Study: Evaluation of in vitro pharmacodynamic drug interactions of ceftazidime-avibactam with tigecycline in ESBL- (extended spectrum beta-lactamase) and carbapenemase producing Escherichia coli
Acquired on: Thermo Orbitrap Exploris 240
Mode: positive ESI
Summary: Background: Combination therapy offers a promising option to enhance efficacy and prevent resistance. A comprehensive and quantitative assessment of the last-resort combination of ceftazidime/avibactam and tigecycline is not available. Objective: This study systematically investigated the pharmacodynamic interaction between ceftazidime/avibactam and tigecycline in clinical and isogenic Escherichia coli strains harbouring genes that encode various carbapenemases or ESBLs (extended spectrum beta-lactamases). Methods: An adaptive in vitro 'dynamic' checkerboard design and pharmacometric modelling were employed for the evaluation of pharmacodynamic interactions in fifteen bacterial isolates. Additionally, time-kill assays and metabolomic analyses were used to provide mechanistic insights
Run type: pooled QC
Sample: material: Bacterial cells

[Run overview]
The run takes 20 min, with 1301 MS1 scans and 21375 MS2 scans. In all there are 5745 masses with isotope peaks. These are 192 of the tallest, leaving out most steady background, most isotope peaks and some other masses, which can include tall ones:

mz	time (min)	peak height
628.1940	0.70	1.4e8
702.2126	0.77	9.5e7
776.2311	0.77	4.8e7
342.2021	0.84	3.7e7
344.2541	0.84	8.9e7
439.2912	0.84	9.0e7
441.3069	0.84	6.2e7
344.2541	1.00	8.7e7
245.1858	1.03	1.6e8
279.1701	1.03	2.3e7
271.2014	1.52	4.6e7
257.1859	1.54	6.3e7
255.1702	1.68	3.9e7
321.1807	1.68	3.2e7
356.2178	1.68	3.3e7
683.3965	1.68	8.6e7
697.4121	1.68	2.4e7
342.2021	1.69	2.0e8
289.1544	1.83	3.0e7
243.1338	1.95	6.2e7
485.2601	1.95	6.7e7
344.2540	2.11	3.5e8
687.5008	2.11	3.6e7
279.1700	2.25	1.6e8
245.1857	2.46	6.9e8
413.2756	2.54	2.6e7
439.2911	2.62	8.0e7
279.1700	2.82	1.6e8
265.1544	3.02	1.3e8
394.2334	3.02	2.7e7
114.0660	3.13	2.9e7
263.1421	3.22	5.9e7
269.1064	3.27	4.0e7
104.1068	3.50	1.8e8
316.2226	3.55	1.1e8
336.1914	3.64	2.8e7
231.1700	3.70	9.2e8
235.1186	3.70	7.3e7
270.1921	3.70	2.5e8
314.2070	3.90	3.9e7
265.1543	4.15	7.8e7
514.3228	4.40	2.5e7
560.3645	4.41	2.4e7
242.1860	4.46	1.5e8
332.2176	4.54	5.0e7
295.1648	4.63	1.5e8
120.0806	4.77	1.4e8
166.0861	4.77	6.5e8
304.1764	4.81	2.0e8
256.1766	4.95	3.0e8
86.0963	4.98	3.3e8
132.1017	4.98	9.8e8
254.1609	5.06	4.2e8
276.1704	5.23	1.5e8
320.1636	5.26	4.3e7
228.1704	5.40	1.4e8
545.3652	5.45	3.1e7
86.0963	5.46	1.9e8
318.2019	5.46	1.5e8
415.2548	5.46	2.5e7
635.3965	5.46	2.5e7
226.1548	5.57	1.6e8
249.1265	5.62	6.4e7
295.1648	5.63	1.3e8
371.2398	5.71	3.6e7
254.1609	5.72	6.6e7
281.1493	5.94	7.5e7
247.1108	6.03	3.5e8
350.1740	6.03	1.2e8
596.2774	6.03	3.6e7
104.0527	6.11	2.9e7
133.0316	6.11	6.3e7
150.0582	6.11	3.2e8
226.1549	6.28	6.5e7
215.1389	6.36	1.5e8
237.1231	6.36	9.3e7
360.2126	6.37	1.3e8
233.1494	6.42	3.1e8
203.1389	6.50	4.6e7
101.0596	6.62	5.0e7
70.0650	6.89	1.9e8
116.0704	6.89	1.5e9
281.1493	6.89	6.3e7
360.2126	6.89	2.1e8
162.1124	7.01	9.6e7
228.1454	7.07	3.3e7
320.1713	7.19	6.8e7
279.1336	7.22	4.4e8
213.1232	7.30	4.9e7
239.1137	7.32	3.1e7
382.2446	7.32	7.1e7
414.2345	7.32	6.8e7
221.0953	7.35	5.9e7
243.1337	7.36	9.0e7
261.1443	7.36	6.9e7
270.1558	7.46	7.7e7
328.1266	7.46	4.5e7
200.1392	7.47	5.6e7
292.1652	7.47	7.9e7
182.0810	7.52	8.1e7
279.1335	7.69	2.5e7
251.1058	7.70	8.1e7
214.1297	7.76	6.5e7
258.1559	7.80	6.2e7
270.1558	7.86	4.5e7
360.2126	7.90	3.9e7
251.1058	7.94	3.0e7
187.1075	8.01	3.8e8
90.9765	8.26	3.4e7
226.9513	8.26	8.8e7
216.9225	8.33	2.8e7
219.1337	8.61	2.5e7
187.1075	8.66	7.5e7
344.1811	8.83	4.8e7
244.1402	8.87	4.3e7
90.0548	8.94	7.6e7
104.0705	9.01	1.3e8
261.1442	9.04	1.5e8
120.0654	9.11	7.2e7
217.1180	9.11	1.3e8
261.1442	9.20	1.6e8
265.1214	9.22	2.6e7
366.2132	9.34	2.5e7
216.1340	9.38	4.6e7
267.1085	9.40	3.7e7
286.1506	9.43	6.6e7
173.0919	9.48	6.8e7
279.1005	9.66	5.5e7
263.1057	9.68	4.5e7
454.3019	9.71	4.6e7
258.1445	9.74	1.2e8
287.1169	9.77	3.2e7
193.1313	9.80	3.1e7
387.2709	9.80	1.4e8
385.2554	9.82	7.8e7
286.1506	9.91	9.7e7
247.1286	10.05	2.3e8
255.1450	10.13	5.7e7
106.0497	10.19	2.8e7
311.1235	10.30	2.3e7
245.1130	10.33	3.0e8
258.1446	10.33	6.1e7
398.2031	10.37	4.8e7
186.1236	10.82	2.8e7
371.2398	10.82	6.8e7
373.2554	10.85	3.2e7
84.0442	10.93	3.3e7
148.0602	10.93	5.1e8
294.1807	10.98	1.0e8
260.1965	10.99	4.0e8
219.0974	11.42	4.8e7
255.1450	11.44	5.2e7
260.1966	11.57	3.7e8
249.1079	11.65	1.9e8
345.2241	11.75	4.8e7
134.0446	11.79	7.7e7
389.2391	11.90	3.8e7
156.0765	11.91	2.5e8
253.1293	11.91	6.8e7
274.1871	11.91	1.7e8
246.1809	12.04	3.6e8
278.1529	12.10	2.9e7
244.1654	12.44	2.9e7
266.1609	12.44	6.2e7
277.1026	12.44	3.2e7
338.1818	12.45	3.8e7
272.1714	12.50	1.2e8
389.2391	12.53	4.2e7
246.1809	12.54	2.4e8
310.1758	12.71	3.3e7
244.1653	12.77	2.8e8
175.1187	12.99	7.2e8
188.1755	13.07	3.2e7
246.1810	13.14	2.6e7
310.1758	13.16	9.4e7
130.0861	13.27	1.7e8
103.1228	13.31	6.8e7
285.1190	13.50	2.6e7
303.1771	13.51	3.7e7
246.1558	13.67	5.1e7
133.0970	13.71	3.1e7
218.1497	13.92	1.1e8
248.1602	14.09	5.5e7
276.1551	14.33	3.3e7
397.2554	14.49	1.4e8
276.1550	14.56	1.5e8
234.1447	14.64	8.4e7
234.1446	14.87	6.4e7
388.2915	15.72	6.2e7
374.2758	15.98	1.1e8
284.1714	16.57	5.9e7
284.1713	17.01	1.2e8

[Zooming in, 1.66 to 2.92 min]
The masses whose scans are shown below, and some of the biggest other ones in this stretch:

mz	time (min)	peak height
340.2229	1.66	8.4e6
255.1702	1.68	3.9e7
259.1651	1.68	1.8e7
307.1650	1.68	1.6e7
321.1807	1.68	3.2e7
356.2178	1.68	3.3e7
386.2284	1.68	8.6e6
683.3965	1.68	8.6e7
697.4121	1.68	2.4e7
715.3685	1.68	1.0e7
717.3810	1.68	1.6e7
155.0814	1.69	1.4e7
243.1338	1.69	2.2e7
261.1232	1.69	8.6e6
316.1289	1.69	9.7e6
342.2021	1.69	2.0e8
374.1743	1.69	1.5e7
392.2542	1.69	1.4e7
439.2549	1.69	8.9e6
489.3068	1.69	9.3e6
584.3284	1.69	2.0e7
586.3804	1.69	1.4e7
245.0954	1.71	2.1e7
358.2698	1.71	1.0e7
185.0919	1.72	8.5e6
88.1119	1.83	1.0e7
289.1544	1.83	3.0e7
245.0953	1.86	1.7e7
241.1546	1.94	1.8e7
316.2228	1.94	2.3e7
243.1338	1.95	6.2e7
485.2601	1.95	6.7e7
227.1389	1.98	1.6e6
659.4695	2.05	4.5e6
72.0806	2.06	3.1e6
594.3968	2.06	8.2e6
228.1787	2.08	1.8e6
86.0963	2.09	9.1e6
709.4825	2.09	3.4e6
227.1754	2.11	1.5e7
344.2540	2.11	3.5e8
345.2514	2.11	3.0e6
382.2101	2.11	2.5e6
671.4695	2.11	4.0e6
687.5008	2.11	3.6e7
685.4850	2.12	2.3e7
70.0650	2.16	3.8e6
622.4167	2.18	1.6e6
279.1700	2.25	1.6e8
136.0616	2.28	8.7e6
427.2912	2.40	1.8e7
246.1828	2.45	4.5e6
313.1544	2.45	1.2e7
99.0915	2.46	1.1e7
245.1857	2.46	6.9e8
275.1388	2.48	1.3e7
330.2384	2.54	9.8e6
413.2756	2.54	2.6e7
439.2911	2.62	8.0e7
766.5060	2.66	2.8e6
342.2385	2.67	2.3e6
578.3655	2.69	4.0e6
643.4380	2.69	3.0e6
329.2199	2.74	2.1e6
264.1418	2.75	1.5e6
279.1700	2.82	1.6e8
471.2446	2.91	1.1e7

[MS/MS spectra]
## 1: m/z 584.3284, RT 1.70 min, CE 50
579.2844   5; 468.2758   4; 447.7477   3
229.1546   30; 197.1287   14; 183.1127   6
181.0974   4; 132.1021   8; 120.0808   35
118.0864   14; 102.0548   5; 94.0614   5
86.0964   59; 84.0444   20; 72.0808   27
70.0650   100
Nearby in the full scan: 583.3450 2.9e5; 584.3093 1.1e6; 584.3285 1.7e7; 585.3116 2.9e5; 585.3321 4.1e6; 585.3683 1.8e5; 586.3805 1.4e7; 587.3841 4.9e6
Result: C27H46N5O9+ fits the precursor's mass; [M+H]+ of C27H45N5O9. Structure not assigned.
Peak formulas, by exact mass: 70.0650 C4H8N+; 72.0808 C4H10N+; 84.0444 C4H6NO+; 86.0964 C5H12N+; 102.0548 C4H8NO2+; 118.0864 C5H12NO2+; 120.0808 C8H10N+; 132.1021 C6H14NO2+; 181.0974 C9H13N2O2+; 183.1127 C9H15N2O2+; 197.1287 C10H17N2O2+; 229.1546 C11H21N2O3+

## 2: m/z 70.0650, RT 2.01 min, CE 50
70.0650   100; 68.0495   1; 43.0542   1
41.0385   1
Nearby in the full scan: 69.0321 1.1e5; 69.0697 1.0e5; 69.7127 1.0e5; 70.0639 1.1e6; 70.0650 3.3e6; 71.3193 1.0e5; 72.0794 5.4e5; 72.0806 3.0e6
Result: Ion formula C4H8N+; adduct and structure open. Confidence 0.99.
Peak formulas, by exact mass: 41.0385 C3H5+ (loss of CH3N); 43.0542 C3H7+ (loss of HCN); 70.0650 C4H8N+ precursor

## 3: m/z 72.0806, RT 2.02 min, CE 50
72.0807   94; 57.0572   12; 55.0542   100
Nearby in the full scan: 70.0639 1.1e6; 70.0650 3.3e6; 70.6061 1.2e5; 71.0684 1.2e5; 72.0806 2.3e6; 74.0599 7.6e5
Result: Ion formula C4H10N+; adduct and structure open. Possibly formed in the source. Confidence 1.00.
Peak formulas, by exact mass: 55.0542 C4H7+ (loss of NH3); 72.0807 C4H10N+ precursor

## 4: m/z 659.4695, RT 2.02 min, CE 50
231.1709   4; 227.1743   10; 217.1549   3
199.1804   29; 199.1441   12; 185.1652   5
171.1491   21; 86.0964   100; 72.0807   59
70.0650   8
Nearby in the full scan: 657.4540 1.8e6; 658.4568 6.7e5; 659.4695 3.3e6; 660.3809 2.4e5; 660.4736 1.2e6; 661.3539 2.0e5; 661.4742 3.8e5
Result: Best ion formula, uncertain: C32H63N6O8+. Confidence 0.84.
Ranked candidates for C16H31N3O4 [2M+H]+: 0.18 Val-Leu-Val, CC(C)CC(NC(=O)C(N)C(C)C)C(=O)NC(C(=O)O)C(C)C; 0.08 Val-Val-Ile, CCC(C)C(NC(=O)C(NC(=O)C(N)C(C)C)C(C)C)C(=O)O; 0.05 Val-Ile-Val, CCC(C)C(NC(=O)C(N)C(C)C)C(=O)NC(C(=O)O)C(C)C; 0.04 Val-Val-Leu, CC(C)CC(NC(=O)C(NC(=O)C(N)C(C)C)C(C)C)C(=O)O; 0.65 other
Peak formulas, by exact mass: 70.0650 C4H8N+; 72.0807 C4H10N+; 86.0964 C5H12N+; 171.1491 C9H19N2O+; 185.1652 C10H21N2O+; 199.1441 C10H19N2O2+; 199.1804 C11H23N2O+; 231.1709 C11H23N2O3+

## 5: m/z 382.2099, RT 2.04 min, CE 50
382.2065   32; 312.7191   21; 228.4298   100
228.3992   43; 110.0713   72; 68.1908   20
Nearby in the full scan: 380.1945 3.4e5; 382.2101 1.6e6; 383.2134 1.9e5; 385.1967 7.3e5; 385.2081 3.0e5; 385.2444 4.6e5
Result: Ion formula C17H33KN3O4+; adduct and structure open. This ion alone may not settle the call. Much of the strong signal is not assigned to this ion.

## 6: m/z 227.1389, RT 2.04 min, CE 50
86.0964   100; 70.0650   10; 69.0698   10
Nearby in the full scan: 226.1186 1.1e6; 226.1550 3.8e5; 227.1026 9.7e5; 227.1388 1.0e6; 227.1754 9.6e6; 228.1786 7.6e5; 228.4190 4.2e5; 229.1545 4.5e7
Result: Ion C11H19N2O3+, likely [M+H]+ of C11H18N2O3; structure open. Confidence 0.89. Class: Carboxylic acids and derivatives. The spectrum may be mixed.
Ranked candidates for C11H18N2O3 [M+H]+: 0.10 CC(C)CC1N=C(O)C2CCC(O)N2C1=O; 0.90 other
Peak formulas, by exact mass: 69.0698 C5H9+; 70.0650 C4H8N+; 86.0964 C5H12N+

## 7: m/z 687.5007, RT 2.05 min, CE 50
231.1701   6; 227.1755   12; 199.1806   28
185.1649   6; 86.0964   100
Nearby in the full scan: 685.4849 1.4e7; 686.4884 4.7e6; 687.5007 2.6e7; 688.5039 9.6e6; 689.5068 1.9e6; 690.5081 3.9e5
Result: Best ion formula, uncertain: C34H67N6O8+. Confidence 0.79.
Ranked candidates for C17H33N3O4 [2M+H]+: 0.10 Leu-Leu-Val, CC(C)CC(N)C(=O)NC(CC(C)C)C(=O)NC(C(=O)O)C(C)C; 0.03 Leu-Ile-Val, CCC(C)C(NC(=O)C(N)CC(C)C)C(=O)NC(C(=O)O)C(C)C; 0.03 Ile-Leu-Val, CCC(C)C(N)C(=O)NC(CC(C)C)C(=O)NC(C(=O)O)C(C)C; 0.84 other
Peak formulas, by exact mass: 86.0964 C5H12N+; 185.1649 C10H21N2O+; 199.1806 C11H23N2O+; 227.1755 C12H23N2O2+; 231.1701 C11H23N2O3+

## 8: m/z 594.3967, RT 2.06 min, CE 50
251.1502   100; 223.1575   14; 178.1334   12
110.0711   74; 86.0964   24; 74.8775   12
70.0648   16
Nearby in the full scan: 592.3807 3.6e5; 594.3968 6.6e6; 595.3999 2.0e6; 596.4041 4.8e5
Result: Best ion formula, uncertain: C29H52N7O6+. Confidence 0.72.
Peak formulas, by exact mass: 70.0648 C4H8N+; 86.0964 C5H12N+; 110.0711 C5H8N3+; 178.1334 C10H16N3+; 223.1575 C13H21NO2+•; 251.1502 C12H19N4O2+

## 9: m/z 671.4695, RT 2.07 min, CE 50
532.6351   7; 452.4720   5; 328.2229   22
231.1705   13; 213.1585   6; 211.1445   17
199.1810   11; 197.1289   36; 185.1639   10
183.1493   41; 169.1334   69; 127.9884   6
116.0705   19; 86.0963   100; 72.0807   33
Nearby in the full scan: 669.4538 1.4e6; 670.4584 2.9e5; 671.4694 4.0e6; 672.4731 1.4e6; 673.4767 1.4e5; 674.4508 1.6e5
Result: Low-mass fragments fit 169.1334 C9H17N2O+, 116.0705 C5H10NO2+, 86.0963 C5H12N+, 72.0807 C4H10N+. Possible markers: 86.0963 (leucine or isoleucine immonium). Ranked ion formulas (unconfirmed): C33H63N6O8+, score 0.40. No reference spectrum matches.

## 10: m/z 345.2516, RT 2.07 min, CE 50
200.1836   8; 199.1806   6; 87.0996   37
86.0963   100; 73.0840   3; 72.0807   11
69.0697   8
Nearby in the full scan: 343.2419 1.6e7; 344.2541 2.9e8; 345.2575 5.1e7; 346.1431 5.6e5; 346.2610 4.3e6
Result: Low-mass fragments fit 86.0963 C5H12N+, 72.0807 C4H10N+, 69.0697 C5H9+. Possible markers: 86.0963 (leucine or isoleucine immonium). No formula scored well. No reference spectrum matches. The spectrum may be mixed.

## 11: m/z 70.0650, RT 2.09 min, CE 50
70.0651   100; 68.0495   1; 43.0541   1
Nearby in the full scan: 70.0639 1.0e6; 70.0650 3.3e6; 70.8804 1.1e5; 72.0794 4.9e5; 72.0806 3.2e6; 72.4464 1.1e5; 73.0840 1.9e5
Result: Ion formula C4H8N+; adduct and structure open. Confidence 0.99.
Peak formulas, by exact mass: 43.0541 C3H7+ (loss of HCN); 70.0651 C4H8N+ precursor

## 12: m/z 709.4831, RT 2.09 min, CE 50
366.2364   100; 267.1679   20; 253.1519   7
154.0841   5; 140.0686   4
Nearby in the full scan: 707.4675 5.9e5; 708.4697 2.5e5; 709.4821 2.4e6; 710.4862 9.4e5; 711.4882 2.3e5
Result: Appears at about the same time as scan 5, and the two masses fit one molecule, C17H33N3O4, as [M+K]+ there and [2M+Na]+ here. That would make the ion C34H66N6NaO8+.
Peak formulas, by exact mass: 140.0686 C5H11NNaO2+; 154.0841 C6H13NNaO2+; 253.1519 C11H22N2NaO3+; 267.1679 C12H24N2NaO3+; 366.2364 C17H33N3NaO4+

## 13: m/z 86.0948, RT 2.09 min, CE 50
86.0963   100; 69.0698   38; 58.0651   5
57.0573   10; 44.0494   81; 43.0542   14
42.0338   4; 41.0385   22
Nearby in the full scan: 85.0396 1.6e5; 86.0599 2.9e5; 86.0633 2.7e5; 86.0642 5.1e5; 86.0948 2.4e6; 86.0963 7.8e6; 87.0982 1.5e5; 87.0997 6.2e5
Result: Ion C5H12N+, likely [M+H]+ of C5H11N; structure open. Confidence 0.83.
Ranked candidates for C5H11N [M+H]+: 0.11 Piperidine, C1CCNCC1; 0.89 other
Peak formulas, by exact mass: 41.0385 C3H5+ (loss of C2H7N); 42.0338 C2H4N+ (loss of C3H8); 43.0542 C3H7+ (loss of C2H5N); 44.0494 C2H6N+ (loss of C3H6); 58.0651 C3H8N+ (loss of C2H4); 69.0698 C5H9+ (loss of NH3); 86.0963 C5H12N+ precursor

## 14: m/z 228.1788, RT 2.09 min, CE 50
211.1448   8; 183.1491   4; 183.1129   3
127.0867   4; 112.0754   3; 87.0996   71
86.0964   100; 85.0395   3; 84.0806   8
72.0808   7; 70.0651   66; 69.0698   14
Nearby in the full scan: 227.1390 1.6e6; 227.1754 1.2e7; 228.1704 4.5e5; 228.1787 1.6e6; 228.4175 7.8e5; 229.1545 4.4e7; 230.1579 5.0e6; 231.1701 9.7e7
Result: Ion formula C12H23N2O2+; adduct and structure open. The selected precursor is its M+1 isotope peak. Confidence 0.97.

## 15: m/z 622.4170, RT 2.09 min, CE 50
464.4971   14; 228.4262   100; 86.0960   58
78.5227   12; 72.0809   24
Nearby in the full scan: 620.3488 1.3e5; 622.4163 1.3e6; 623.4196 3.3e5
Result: Best ion formula, uncertain: C32H56N5O7+. This scan alone may not settle the call. Much of the strong signal is not assigned to this ion.

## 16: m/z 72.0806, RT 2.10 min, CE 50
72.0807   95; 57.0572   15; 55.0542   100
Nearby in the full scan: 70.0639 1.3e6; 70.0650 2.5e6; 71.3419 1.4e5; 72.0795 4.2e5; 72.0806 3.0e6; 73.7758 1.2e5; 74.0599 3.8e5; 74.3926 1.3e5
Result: Ion formula C4H10N+; adduct and structure open. Possibly formed in the source. Confidence 1.00.
Peak formulas, by exact mass: 55.0542 C4H7+ (loss of NH3); 72.0807 C4H10N+ precursor

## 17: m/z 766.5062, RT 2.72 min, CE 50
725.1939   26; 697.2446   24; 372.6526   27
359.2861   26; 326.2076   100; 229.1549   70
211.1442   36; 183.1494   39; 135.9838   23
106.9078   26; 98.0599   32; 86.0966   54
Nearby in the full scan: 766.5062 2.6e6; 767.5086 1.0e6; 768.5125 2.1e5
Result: Low-mass fragments fit 98.0599 C5H8NO+, 86.0966 C5H12N+. Possible markers: 86.0966 (leucine or isoleucine immonium). No formula scored well. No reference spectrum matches.

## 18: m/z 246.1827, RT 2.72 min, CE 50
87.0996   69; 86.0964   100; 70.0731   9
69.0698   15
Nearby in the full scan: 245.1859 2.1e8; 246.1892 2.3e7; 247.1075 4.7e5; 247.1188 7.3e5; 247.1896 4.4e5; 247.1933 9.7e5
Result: Low-mass fragments fit 86.0964 C5H12N+, 69.0698 C5H9+. Possible markers: 86.0964 (leucine or isoleucine immonium). No formula scored well. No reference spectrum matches. The spectrum may be mixed.

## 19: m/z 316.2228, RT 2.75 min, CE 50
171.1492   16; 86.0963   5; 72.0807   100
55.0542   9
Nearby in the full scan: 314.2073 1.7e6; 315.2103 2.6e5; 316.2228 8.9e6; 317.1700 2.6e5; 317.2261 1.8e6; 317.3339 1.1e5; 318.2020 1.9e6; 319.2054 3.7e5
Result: Likely CC(C)C(N)C(=O)NC(C(=O)NC(C(=O)O)C(C)C)C(C)C or a close isomer (C15H29N3O4, [M+H]+). Confidence 0.77.
Peak formulas, by exact mass: 55.0542 C4H7+; 72.0807 C4H10N+; 86.0963 C5H12N+; 171.1492 C9H19N2O+

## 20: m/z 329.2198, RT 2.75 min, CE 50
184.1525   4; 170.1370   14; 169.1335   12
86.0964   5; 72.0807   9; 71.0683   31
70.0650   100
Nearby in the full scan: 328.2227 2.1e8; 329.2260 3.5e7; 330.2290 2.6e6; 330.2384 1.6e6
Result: Low-mass fragments fit 169.1335 C9H17N2O+, 72.0807 C4H10N+, 70.0650 C4H8N+. Possible markers: 70.0650 (proline immonium). No formula scored well. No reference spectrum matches. The spectrum may be mixed.

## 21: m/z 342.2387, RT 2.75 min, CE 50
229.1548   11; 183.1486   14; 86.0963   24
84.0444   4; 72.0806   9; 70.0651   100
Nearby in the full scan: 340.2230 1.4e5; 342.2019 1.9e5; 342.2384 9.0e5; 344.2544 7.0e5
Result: Tentatively diprotin A, CCC(C)C(N)C(=O)N1CCCC1C(=O)NC(C(=O)O)C(C)CC or a related isomer (C17H31N3O4, [M+H]+). Confidence 0.59. Class: Carboxylic acids and derivatives.
Peak formulas, by exact mass: 70.0651 C4H8N+; 72.0806 C4H10N+; 84.0444 C4H6NO+; 86.0963 C5H12N+; 183.1486 C10H19N2O+; 229.1548 C11H21N2O3+

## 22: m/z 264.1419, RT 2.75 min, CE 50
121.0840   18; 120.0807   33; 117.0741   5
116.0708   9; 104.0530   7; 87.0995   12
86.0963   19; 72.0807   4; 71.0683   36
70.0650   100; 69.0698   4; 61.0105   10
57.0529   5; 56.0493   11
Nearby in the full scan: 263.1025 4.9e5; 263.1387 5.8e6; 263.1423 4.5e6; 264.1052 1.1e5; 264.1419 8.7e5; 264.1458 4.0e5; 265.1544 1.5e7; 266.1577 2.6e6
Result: Best ion formula, uncertain: C14H19N2O3+. The selected precursor is its M+1 isotope peak. Confidence 0.79.

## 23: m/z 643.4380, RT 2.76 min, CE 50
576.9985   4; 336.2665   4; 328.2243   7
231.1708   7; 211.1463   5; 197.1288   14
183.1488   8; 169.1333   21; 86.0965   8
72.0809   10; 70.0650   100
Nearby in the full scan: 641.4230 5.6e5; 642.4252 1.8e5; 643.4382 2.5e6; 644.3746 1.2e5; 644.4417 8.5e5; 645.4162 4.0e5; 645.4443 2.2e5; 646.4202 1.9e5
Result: Best ion formula, uncertain: C31H59N6O8+. Confidence 0.57.
Peak formulas, by exact mass: 70.0650 C4H8N+; 72.0809 C4H10N+; 86.0965 C5H12N+; 169.1333 C9H17N2O+; 183.1488 C10H19N2O+; 197.1288 C10H17N2O2+; 231.1708 C11H23N2O3+

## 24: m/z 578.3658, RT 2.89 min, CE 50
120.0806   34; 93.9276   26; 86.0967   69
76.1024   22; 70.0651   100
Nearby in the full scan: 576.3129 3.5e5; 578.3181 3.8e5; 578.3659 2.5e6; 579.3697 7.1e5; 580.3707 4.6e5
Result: Low-mass fragments fit 120.0806 C8H10N+, 86.0967 C5H12N+, 70.0651 C4H8N+. Possible markers: 120.0806 (phenylalanine immonium), 86.0967 (leucine or isoleucine immonium), 70.0651 (proline immonium). Ranked ion formulas (unconfirmed): C30H53NNaO8+, score 0.47. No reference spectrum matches.

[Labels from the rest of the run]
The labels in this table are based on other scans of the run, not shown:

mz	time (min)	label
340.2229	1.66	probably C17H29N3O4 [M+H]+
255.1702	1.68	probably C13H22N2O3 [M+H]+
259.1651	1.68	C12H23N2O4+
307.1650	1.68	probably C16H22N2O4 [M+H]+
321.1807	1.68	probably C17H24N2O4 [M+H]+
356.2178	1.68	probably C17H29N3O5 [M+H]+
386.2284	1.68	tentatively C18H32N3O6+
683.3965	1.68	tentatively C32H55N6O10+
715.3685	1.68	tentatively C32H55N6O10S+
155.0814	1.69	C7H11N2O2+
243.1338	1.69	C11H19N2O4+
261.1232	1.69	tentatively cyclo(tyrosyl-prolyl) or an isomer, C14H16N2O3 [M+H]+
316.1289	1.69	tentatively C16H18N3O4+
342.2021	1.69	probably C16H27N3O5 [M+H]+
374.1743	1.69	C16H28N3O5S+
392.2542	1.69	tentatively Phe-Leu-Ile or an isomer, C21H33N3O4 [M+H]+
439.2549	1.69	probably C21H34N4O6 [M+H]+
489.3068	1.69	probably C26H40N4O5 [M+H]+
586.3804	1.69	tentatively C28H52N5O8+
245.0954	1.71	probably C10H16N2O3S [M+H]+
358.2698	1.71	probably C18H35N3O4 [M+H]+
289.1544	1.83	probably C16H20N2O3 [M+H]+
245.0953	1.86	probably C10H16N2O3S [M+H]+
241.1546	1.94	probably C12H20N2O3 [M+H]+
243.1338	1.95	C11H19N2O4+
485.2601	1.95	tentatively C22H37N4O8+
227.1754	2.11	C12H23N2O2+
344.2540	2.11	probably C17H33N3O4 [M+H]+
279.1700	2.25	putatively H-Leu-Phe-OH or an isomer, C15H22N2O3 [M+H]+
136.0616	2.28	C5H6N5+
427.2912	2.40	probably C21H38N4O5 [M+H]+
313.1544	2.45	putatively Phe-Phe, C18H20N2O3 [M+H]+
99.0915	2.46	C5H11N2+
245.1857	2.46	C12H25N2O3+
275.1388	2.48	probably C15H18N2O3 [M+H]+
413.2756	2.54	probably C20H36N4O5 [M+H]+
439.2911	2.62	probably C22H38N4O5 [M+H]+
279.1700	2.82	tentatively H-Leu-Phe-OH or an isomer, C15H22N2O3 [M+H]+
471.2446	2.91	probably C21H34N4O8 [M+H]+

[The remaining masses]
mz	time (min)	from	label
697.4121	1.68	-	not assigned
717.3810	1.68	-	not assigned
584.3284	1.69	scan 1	probably C27H45N5O9 [M+H]+
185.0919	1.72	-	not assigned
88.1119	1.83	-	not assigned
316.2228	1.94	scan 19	likely CC(C)C(N)C(=O)NC(C(=O)NC(C(=O)O)C(C)C)C(C)C or an isomer, C15H29N3O4 [M+H]+
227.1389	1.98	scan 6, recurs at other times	probably C11H18N2O3 [M+H]+ (the spectrum may be mixed) (perhaps background, or a peak's tail)
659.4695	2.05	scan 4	tentatively C32H63N6O8+
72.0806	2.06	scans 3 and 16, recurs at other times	C4H10N+ (perhaps background, or a peak's tail)
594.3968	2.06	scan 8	tentatively C29H52N7O6+
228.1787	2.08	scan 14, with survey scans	probably an isotope peak of 227.1754
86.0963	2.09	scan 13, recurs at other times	probably C5H11N [M+H]+ (perhaps background, or a peak's tail)
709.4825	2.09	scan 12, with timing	probably [2M+Na]+ of the molecule that gives 344.2540 (C17H33N3O4)
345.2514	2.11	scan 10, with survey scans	probably an isotope peak of 344.2540
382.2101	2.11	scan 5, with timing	probably [M+K]+ of the molecule that gives 344.2540 (C17H33N3O4)
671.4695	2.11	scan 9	not assigned
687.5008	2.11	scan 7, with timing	probably [2M+H]+ of the molecule that gives 344.2540 (C17H33N3O4)
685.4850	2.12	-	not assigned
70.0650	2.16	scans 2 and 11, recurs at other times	C4H8N+ (perhaps background, or a peak's tail)
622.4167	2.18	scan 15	tentatively C32H56N5O7+ (the spectrum may be mixed)
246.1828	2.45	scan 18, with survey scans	probably an isotope peak of 245.1857
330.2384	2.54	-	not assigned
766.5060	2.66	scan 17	not assigned
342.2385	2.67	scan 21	tentatively diprotin A or an isomer, C17H31N3O4 [M+H]+
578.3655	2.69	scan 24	not assigned
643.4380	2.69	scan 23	tentatively C31H59N6O8+
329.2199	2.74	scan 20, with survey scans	probably an isotope peak of 328.2227
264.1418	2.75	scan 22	perhaps an isotope peak of C14H19N2O3+

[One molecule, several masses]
- At 2.11 min, 4 masses probably come from one molecule, C17H33N3O4: 344.2540 [M+H]+, 382.2101 [M+K]+, 687.5008 [2M+H]+ and 709.4825 [2M+Na]+.